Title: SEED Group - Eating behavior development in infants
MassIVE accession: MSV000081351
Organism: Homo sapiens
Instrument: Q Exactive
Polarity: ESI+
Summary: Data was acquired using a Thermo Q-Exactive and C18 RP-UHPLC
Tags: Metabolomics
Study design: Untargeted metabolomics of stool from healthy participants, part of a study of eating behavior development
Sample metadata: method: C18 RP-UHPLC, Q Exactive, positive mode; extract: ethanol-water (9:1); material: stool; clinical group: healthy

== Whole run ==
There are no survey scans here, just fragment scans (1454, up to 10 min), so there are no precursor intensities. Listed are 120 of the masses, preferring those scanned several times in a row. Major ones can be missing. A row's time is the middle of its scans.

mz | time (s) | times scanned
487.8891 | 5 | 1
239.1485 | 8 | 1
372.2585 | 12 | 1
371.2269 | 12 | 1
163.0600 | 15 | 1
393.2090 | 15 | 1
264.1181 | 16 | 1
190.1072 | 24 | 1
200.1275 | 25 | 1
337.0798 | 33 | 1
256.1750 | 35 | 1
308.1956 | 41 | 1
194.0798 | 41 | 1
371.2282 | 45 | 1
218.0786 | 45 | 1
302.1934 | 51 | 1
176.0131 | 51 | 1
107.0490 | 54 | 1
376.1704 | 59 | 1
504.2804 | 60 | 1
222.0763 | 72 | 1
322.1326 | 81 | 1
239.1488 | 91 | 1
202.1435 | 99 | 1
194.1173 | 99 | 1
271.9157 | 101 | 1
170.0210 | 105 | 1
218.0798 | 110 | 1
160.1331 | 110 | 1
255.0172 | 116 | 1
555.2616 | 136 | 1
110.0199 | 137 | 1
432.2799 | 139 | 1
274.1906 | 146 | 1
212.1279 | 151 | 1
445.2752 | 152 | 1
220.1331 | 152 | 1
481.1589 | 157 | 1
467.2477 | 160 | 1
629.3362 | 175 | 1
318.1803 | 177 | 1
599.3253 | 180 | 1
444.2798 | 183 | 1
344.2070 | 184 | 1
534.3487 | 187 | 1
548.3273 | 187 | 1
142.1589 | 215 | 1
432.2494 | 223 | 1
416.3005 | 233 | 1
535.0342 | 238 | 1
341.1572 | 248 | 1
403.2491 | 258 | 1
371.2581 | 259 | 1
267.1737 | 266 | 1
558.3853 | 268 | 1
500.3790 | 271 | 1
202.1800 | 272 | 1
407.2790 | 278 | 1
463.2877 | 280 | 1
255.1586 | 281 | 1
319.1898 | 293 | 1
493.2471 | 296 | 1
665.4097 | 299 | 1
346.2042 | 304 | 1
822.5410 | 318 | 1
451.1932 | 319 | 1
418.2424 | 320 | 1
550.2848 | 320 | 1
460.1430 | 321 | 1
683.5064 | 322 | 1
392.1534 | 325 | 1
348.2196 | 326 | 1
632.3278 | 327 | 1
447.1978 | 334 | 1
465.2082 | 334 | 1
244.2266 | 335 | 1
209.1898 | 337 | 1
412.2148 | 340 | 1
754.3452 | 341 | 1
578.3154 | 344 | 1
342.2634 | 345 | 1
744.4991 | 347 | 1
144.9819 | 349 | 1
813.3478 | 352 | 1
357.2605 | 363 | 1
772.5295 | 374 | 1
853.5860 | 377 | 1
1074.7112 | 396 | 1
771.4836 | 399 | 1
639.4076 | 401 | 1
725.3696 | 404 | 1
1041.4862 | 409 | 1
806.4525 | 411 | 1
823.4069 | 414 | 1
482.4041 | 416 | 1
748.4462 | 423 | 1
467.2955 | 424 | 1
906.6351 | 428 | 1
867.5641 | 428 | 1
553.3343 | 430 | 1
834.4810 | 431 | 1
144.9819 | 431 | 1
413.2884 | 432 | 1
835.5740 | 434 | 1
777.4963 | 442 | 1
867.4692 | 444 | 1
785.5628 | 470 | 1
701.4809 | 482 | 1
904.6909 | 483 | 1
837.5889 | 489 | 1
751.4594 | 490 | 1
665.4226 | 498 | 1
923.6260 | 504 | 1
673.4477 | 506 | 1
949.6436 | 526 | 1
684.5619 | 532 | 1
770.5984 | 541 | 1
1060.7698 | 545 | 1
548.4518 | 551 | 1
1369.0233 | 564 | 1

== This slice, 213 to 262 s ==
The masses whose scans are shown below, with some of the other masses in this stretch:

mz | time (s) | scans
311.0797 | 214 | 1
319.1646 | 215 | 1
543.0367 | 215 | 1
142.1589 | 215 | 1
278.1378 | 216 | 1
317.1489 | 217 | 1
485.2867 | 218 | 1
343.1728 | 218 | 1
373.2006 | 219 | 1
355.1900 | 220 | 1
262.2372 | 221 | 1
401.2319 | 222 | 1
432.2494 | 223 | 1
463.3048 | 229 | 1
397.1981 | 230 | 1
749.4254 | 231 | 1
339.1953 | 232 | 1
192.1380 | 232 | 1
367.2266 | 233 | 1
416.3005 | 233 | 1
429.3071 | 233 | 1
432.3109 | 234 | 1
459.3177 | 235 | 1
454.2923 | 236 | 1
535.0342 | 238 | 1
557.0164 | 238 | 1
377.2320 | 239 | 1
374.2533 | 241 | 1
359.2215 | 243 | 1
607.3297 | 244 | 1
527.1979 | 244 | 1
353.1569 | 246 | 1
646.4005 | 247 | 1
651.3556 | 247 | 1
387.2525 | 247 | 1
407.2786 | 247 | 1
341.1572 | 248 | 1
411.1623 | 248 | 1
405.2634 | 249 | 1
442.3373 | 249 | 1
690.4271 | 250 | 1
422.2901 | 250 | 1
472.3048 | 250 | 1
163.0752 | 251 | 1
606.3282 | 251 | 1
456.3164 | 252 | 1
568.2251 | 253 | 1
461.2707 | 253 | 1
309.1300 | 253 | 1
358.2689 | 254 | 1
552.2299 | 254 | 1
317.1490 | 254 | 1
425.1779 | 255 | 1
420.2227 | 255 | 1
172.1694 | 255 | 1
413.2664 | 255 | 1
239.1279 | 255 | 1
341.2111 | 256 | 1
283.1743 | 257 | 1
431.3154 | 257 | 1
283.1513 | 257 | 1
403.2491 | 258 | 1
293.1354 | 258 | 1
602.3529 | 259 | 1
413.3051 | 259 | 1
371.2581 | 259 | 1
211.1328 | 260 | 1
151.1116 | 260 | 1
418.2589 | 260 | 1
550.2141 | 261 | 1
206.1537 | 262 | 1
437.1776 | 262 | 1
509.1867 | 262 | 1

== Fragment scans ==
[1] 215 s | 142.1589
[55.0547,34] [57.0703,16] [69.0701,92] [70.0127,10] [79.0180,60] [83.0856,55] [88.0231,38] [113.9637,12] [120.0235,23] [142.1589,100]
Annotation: The ion is C9H20N+.

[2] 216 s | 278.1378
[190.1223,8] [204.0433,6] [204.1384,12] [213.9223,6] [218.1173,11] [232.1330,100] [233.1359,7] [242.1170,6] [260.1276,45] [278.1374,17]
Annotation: Neutral losses: H2O to 260.1276, CH2O2 to 232.1330, C2H4O2 to 218.1173, C2H2O3 to 204.1384. Likely formula C15H19NO4 ([M+H]+, ion C15H20NO4+).

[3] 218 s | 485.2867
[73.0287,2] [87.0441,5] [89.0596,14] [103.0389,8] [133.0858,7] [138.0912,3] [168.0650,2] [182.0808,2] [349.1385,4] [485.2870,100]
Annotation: Assigned ions: 103.0389 C4H7O3+, 87.0441 C4H7O2+, 73.0287 C3H5O2+. Tentative composition C27H42NaO6+.

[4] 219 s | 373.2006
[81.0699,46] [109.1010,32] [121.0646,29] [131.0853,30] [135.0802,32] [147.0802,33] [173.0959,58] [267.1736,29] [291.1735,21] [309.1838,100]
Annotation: Fragment formulas: 309.1838 C21H25O2+, 173.0959 C12H13O+, 81.0699 C6H9+. The ion is C22H29O5+. Class: Steroids and steroid derivatives.

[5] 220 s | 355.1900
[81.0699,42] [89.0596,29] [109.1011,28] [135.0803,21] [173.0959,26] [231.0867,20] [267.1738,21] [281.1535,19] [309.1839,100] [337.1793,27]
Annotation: Fragments: 309.1839 C21H25O2+, 109.1011 C8H13+, 81.0699 C6H9+. The ion is C22H27O4+.
Candidates for C22H26O4 [M+H]+, with the chance of each:
  0.10 CC12C=CC(=O)C=C1C1OC1C1C2CCC2(C)C1CCC21CCC(=O)O1
  0.06 CC(=O)C1(OC=O)CCC2C3C=CC4=CC(=O)C=CC4(C)C3CCC21C
  0.05 CC(C(=O)O)C1CCC2C3CCC4=CC(=O)C=CC4(C)C3=CC(=O)C12C (in silico)
  0.04 C=C1CC2C3C=C(C)C4=CC(=O)C=CC4(C)C3CCC2(C)C1(O)C(=O)O
  0.04 CC12C=CC(=O)C=C1CCC1C2C(=O)CC2(C)C(=CCC(=O)O)CCC12
  0.71 not listed

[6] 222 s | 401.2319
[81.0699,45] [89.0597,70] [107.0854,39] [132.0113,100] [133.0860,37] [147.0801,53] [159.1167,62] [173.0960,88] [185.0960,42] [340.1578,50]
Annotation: Peaks explained: 173.0960 C12H13O+, 159.1167 C12H15+. Likely formula C24H32O5 ([M+H]+, ion C24H33O5+). Class: Steroids and steroid derivatives.
Candidates for C24H32O5 [M+H]+, with the chance of each:
  0.44 CC(C=CC(=O)O)C1CCC2C3C(O)CC4=CC(=O)C=CC4(C)C3CC(O)C12C
  0.04 CC(=O)OCC(=O)C1C(C)CC2C3CCC4=CC(=O)C=CC4(C)C3C(O)CC21C
  0.52 not listed

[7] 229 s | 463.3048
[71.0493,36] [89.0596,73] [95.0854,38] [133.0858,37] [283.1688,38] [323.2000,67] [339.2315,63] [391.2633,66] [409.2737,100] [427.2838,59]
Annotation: Fragment formulas: 427.2838 C27H39O4+, 409.2737 C27H37O3+, 391.2633 C27H35O2+, 95.0854 C7H11+. The ion is C27H43O6+.
Candidates for C27H42O6 [M+H]+, with the chance of each:
  0.14 2-dehydroecdysone, CC(C(O)CCC(C)(C)O)C1CCC2(O)C3=CC(=O)C4CC(O)C(=O)CC4(C)C3CCC12C
  0.11 shidasterone, CC1(C)CCC(C(C)(O)C2CCC3(O)C4=CC(=O)C5CC(O)C(O)CC5(C)C4CCC23C)O1
  0.08 3-dehydroecdysone, CC(C(O)CCC(C)(C)O)C1CCC2(O)C3=CC(=O)C4CC(=O)C(O)CC4(C)C3CCC12C
  0.67 not listed

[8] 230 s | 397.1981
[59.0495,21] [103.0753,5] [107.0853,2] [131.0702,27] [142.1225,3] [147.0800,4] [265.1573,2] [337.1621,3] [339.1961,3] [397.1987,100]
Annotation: Assigned product ions: 147.0800 C10H11O+, 131.0702 C6H11O3+, 103.0753 C5H11O2+, 59.0495 C3H7O+. Tentative composition C22H30NaO5+.

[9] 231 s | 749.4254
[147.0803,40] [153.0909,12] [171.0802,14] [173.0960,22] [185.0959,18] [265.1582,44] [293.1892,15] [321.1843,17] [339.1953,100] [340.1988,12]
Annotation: The ion is C44H61O10+. Class: Steroids and steroid derivatives.

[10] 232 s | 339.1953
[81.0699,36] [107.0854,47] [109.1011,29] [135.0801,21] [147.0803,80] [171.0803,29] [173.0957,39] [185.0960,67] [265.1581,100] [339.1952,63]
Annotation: Fragments: 265.1581 C19H21O+, 185.0960 C13H13O+, 147.0803 C10H11O+. The ion is C22H27O3+.

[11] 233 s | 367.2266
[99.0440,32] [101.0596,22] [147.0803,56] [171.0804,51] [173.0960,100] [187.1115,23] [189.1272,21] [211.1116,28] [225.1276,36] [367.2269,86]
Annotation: Fragment formulas: 173.0960 C12H13O+, 171.0804 C12H11O+, 147.0803 C10H11O+. The ion is C24H31O3+.

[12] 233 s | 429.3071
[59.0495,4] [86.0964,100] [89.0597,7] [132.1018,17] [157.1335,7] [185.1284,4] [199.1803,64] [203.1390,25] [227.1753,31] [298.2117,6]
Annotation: Fragment formulas: 227.1753 C12H23N2O2+, 203.1390 C9H19N2O3+, 199.1803 C11H23N2O+, 86.0964 C5H12N+. Likely formula C21H40N4O5 ([M+H]+, ion C21H41N4O5+).

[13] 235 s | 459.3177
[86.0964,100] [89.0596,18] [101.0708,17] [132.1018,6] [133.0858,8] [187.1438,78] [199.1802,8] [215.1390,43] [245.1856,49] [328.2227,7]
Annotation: Fragment formulas: 187.1438 C9H19N2O2+, 86.0964 C5H12N+. Likely formula C22H42N4O6 ([M+H]+, ion C22H43N4O6+).

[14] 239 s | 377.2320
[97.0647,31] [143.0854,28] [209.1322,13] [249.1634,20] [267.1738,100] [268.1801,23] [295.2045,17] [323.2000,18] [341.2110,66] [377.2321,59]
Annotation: Fragment formulas: 341.2110 C22H29O3+, 267.1738 C19H23O+, 97.0647 C6H9O+. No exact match. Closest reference: 18-hydroxycortisol, CC12CCC(=O)C=C1CCC1C2C(O)CC2(CO)C1CCC2(O)C(=O)CO ([M+H]+ 379.2115), shifted by -1.9793 (+CH2 -O). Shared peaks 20, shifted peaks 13. Likely C22H32O5, observed as [M+H]+. The scaffold is a hypothesis.

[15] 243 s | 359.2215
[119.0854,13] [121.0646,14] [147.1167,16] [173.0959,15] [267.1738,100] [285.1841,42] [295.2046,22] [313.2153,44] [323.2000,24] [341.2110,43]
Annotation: Elutes with scan 14, and the two masses fit one molecule, C22H32O5, as [M+H]+ there and [M+H-H2O]+ here. The ion is then C22H31O4+.
Candidates for C22H30O4 [M+H]+, with the chance of each:
  0.05 CC(C(=O)O)C1CCC2C3CC(O)C4=CC(=O)C=CC4(C)C3CCC12C
  0.05 9alpha-hydroxy-3-oxo-23,24-bisnorchola-1,4-dien-22-oate, CC(C(=O)O)C1CCC2C3CCC4=CC(=O)C=CC4(C)C3(O)CCC12C
  0.90 not listed

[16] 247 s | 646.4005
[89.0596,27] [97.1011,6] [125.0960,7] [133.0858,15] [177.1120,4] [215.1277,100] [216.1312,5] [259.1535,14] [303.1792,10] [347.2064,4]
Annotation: Peaks explained: 303.1792 C15H27O6+, 259.1535 C13H23O5+, 215.1277 C11H19O4+, 89.0596 C4H9O2+. Likely formula C29H56O14 ([M+NH4]+, ion C29H60NO14+).
Candidates for C29H56O14 [M+NH4]+, with the chance of each:
  0.16 O=C(O)CCCCCCCC(=O)OCCOCCOCCOCCOCCOCCOCCOCCOCCOCCO (in silico)
  0.84 not listed

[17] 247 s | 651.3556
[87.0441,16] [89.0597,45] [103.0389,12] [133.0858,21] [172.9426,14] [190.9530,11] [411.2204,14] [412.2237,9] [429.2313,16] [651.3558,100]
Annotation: Elutes with scan 16, and the two masses fit one molecule, C29H56O14, as [M+NH4]+ there and [M+Na]+ here. The ion is then C29H56NaO14+.

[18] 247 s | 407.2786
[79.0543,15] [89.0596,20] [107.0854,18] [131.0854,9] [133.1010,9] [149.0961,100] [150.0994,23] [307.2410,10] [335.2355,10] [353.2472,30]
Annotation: Fragments: 353.2472 C24H33O2+, 335.2355 C24H31O+, 307.2410 C23H31+, 149.0961 C10H13O+, 107.0854 C8H11+, 79.0543 C6H7+. Likely formula C24H38O5 ([M+H]+, ion C24H39O5+).
Candidates for C24H38O5 [M+H]+, with the chance of each:
  0.08 3-alpha-7-beta-12-keto, CC(CCC(=O)O)C1CCC2C3C(O)CC4CC(O)CCC4(C)C3CC(=O)C12C
  0.06 3alpha,12beta-Dihydroxy-11-oxo-5beta-cholan-24-oic Acid, CC(CCC(=O)O)C1CCC2C3CCC4CC(O)CCC4(C)C3C(=O)C(O)C12C
  0.03 CC(CCC(=O)O)C1CC(=O)C2C3CCC4CC(O)CCC4(C)C3CC(O)C12C
  0.83 not listed

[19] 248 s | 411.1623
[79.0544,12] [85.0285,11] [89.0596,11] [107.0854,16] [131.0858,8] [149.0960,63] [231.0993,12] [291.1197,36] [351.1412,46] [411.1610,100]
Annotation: Assigned ions: 351.1412 C16H24NaO7+, 291.1197 C14H20NaO5+, 149.0960 C10H13O+, 107.0854 C8H11+. Likely formula C18H28O9 ([M+Na]+, ion C18H28NaO9+).

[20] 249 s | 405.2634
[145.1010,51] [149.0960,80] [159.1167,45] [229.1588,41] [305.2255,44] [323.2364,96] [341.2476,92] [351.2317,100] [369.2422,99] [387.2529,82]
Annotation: Neutral losses: H4O2 (two waters) to 369.2422. [M+H]+ of C24H36O5. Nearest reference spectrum 3a-7,12-diketo-cholanic-acid, CC(CCC(=O)O)C1CCC2C3C(=O)CC4CC(O)CCC4(C)C3CC(=O)C12C; the fit is partial, so an isomer is as likely.

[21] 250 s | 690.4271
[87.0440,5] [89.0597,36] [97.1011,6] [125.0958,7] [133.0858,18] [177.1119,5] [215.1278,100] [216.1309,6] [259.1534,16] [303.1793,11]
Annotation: Fragment formulas: 259.1534 C13H23O5+, 215.1278 C11H19O4+, 89.0597 C4H9O2+. Likely formula C31H60O15 ([M+NH4]+, ion C31H64NO15+).
Candidates for C31H60O15 [M+NH4]+, with the chance of each:
  0.20 O=C(O)CCCCCCCC(=O)OCCOCCOCCOCCOCCOCCOCCOCCOCCOCCOCCO (in silico)
  0.80 not listed

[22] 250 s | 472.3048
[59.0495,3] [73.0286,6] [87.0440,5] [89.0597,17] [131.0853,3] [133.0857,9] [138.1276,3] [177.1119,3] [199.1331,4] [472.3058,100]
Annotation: Assigned product ions: 199.1331 C11H19O3+, 131.0853 C10H11+, 87.0440 C4H7O2+, 73.0286 C3H5O2+. The ion is C28H42NO5+.

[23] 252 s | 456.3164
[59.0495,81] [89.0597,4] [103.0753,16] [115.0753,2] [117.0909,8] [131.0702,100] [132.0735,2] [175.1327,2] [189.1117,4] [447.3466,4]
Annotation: Assigned ions: 131.0702 C6H11O3+, 103.0753 C5H11O2+, 59.0495 C3H7O+. Likely formula C21H42O9 ([M+NH4]+, ion C21H46NO9+).
Candidates for C21H42O9 [M+NH4]+, with the chance of each:
  0.15 CC(O)COC(C)COC(C)COC(C)COC(C)COC(C)COC(C)C(=O)O (in silico)
  0.05 CC(O)COC(C)COC(C)COC(C)COC(C)COC(C)COCCC(=O)O
  0.80 not listed

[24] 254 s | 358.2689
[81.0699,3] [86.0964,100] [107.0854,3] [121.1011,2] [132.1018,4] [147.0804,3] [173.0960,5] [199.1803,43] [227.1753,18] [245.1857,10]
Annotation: Assigned product ions: 245.1857 C12H25N2O3+, 227.1753 C12H23N2O2+, 199.1803 C11H23N2O+, 86.0964 C5H12N+. Likely formula C18H35N3O4 ([M+H]+, ion C18H36N3O4+).
Candidates for C18H35N3O4 [M+H]+, with the chance of each:
  0.15 Leu-leu-leu, CC(C)CC(N)C(=O)NC(CC(C)C)C(=O)NC(CC(C)C)C(=O)O
  0.04 Ile-Ile-Ile, CCC(C)C(N)C(=O)NC(C(=O)NC(C(=O)O)C(C)CC)C(C)CC
  0.81 not listed

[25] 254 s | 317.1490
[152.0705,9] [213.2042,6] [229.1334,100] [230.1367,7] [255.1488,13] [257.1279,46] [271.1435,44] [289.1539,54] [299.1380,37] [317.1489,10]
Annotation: Fragment formulas: 289.1539 C16H21N2O3+, 257.1279 C15H17N2O2+, 229.1334 C14H17N2O+. Likely formula C17H20N2O4 ([M+H]+, ion C17H21N2O4+).
Candidates for C17H20N2O4 [M+H]+, with the chance of each:
  0.11 CCC1=C(C)C(=O)NC1=Cc1[nH]c(C=O)c(CCC(=O)O)c1C (in silico)
  0.05 CCC1=C(C)C(=Cc2[nH]c(C=O)c(CCC(=O)O)c2C)NC1=O (in silico)
  0.84 not listed

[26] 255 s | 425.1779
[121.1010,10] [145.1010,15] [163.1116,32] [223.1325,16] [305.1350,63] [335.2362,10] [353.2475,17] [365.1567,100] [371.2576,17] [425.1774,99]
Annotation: Peaks explained: 365.1567 C17H26NaO7+, 305.1350 C15H22NaO5+, 223.1325 C13H19O3+, 163.1116 C11H15O+, 145.1010 C11H13+, 121.1010 C9H13+. Likely formula C19H30O9 ([M+Na]+, ion C19H30NaO9+).
Candidates for C19H30O9 [M+Na]+, with the chance of each:
  0.07 CCC(OC(C)=O)C(C)C1OC(OC(C)=O)(C(=O)OC)CC(OC(C)=O)C1C
  0.05 CC(=O)OCC(OC(C)=O)C(OC(C)=O)C1OC(C)(C)CC(OC(C)=O)C1C
  0.04 CCC(OC(C)=O)C(OC(C)=O)C1OC(C)(C(=O)OC)CC(OC(C)=O)C1C
  0.04 CCC(OC(C)=O)C(OC(C)=O)C1OC(OC(C)=O)(C(=O)OC)CC(C)C1C
  0.80 not listed

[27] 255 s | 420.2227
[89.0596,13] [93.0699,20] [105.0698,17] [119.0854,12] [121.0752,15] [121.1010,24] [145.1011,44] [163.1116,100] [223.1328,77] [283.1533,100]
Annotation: Appears at about the same time as scan 26, and together they fit one molecule, C19H30O9, as [M+Na]+ there and [M+NH4]+ here. The ion is then C19H34NO9+.
Candidates for C19H30O9 [M+NH4]+, with the chance of each:
  0.07 CC(=O)OCC(OC(C)=O)C(OC(C)=O)C1OC(C)(C)CC(OC(C)=O)C1C
  0.03 CCC(OC(C)=O)C(C)C1OC(OC(C)=O)(C(=O)OC)CC(OC(C)=O)C1C
  0.90 not listed

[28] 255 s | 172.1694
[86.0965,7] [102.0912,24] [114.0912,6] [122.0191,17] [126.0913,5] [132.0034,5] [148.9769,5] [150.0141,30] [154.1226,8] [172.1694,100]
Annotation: Fragment formulas: 114.0912 C6H12NO+, 102.0912 C5H12NO+, 86.0965 C5H12N+. Likely formula C10H21NO ([M+H]+, ion C10H22NO+).

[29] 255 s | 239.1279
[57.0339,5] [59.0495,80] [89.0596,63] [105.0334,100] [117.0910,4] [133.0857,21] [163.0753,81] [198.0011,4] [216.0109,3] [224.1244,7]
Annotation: Assigned ions: 163.0753 C10H11O2+, 105.0334 C7H5O+, 59.0495 C3H7O+. Likely formula C13H18O4 ([M+H]+, ion C13H19O4+). Class: Benzene and substituted derivatives.

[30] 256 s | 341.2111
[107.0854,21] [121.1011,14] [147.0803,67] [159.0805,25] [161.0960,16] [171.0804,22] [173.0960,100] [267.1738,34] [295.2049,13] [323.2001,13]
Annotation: The ion is C22H29O3+.

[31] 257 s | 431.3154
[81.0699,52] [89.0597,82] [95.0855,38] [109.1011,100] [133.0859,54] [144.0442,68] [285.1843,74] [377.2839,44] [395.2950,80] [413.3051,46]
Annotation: Peaks explained: 395.2950 C27H39O2+, 285.1843 C19H25O2+, 109.1011 C8H13+, 81.0699 C6H9+. The ion is C27H43O4+.

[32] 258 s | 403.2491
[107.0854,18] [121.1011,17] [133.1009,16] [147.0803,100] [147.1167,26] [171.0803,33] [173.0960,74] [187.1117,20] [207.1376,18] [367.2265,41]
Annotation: Assigned ions: 367.2265 C24H31O3+, 173.0960 C12H13O+, 147.0803 C10H11O+. Likely formula C24H34O5 ([M+H]+, ion C24H35O5+). Class: Steroids and steroid derivatives.

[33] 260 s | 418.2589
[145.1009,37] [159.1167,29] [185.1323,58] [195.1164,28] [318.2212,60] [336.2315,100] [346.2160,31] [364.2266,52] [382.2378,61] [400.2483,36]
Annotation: Assigned ions: 382.2378 C24H32NO3+, 336.2315 C23H30NO+, 318.2212 C23H28N+. Likely formula C24H35NO5 ([M+H]+, ion C24H36NO5+).

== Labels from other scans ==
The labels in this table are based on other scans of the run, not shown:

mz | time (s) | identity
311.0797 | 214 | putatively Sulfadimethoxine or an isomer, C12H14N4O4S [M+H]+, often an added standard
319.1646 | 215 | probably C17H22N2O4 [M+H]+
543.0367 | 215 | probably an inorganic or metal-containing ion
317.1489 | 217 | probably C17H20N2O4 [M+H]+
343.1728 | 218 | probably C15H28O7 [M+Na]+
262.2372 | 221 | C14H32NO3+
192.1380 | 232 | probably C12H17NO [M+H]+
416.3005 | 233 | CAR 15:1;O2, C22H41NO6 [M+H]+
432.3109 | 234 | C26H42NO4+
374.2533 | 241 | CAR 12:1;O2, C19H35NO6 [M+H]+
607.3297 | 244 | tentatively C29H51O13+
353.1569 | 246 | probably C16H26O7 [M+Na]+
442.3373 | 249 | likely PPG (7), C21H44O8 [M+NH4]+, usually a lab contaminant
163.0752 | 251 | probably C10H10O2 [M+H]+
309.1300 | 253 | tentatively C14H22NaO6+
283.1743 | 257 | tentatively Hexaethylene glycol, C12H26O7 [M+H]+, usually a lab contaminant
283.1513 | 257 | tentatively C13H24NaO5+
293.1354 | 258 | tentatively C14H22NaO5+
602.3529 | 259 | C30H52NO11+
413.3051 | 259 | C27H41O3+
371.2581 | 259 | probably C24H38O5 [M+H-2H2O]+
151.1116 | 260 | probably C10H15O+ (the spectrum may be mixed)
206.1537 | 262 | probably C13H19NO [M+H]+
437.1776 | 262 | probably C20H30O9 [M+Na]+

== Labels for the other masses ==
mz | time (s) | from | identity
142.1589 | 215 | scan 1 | C9H20N+
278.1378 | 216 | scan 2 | probably C15H19NO4 [M+H]+
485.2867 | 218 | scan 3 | tentatively C27H42NaO6+
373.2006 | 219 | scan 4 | C22H29O5+
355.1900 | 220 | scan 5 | C22H27O4+
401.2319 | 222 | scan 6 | probably C24H32O5 [M+H]+
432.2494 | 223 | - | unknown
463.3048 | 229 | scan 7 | C27H43O6+
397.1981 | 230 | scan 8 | tentatively C22H30NaO5+
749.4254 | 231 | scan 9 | C44H61O10+
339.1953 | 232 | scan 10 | C22H27O3+
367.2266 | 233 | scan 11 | C24H31O3+
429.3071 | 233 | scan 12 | probably C21H40N4O5 [M+H]+
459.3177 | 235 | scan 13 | probably C22H42N4O6 [M+H]+
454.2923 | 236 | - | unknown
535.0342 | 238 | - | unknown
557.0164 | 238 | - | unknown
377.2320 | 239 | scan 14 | probably C22H32O5 [M+H]+
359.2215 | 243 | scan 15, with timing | probably [M+H-H2O]+ of the molecule that gives 377.2320 (C22H32O5)
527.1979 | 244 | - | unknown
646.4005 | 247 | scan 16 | probably C29H56O14 [M+NH4]+
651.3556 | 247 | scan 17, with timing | probably [M+Na]+ of the molecule that gives 646.4005 (C29H56O14)
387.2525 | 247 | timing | probably [M+H-H2O]+ of the molecule that gives 405.2634 (tentatively 3a-7,12-diketo-cholanic-acid or an isomer)
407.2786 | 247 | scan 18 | probably C24H38O5 [M+H]+
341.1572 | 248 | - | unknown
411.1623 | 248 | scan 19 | probably C18H28O9 [M+Na]+
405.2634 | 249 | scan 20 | tentatively 3a-7,12-diketo-cholanic-acid or an isomer, C24H36O5 [M+H]+
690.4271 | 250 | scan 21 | probably C31H60O15 [M+NH4]+
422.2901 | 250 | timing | probably [M+NH4]+ of the molecule that gives 405.2634 (tentatively 3a-7,12-diketo-cholanic-acid or an isomer)
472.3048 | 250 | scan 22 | C28H42NO5+
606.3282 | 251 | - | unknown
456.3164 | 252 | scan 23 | probably C21H42O9 [M+NH4]+
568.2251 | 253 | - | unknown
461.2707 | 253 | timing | probably [M+Na]+ of the molecule that gives 456.3164 (C21H42O9)
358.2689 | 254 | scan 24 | probably C18H35N3O4 [M+H]+
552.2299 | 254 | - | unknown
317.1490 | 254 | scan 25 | probably C17H20N2O4 [M+H]+
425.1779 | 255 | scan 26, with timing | probably [M+Na]+ of the molecule that gives 420.2227 (C19H30O9)
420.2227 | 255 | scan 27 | probably C19H30O9 [M+NH4]+
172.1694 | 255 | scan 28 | probably C10H21NO [M+H]+
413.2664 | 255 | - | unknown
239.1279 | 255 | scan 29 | probably C13H18O4 [M+H]+
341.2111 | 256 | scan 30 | C22H29O3+
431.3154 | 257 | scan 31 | C27H43O4+
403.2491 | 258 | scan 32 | probably C24H34O5 [M+H]+
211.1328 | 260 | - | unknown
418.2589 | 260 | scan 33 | probably C24H35NO5 [M+H]+
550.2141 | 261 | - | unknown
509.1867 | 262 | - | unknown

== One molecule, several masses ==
- At 239 s, 2 masses probably come from one molecule, C22H32O5: 377.2320 [M+H]+ and 359.2215 [M+H-H2O]+.
- At 247 s, 2 masses probably come from one molecule, C29H56O14: 646.4005 [M+NH4]+ and 651.3556 [M+Na]+.
- At 249 s, 3 masses probably come from one molecule, tentatively 3a-7,12-diketo-cholanic-acid or an isomer (C24H36O5): 405.2634 [M+H]+, 422.2901 [M+NH4]+ and 387.2525 [M+H-H2O]+.
- At 252 s, 2 masses probably come from one molecule, C21H42O9: 456.3164 [M+NH4]+ and 461.2707 [M+Na]+.
- At 255 s, 2 masses probably come from one molecule, C19H30O9: 420.2227 [M+NH4]+ and 425.1779 [M+Na]+.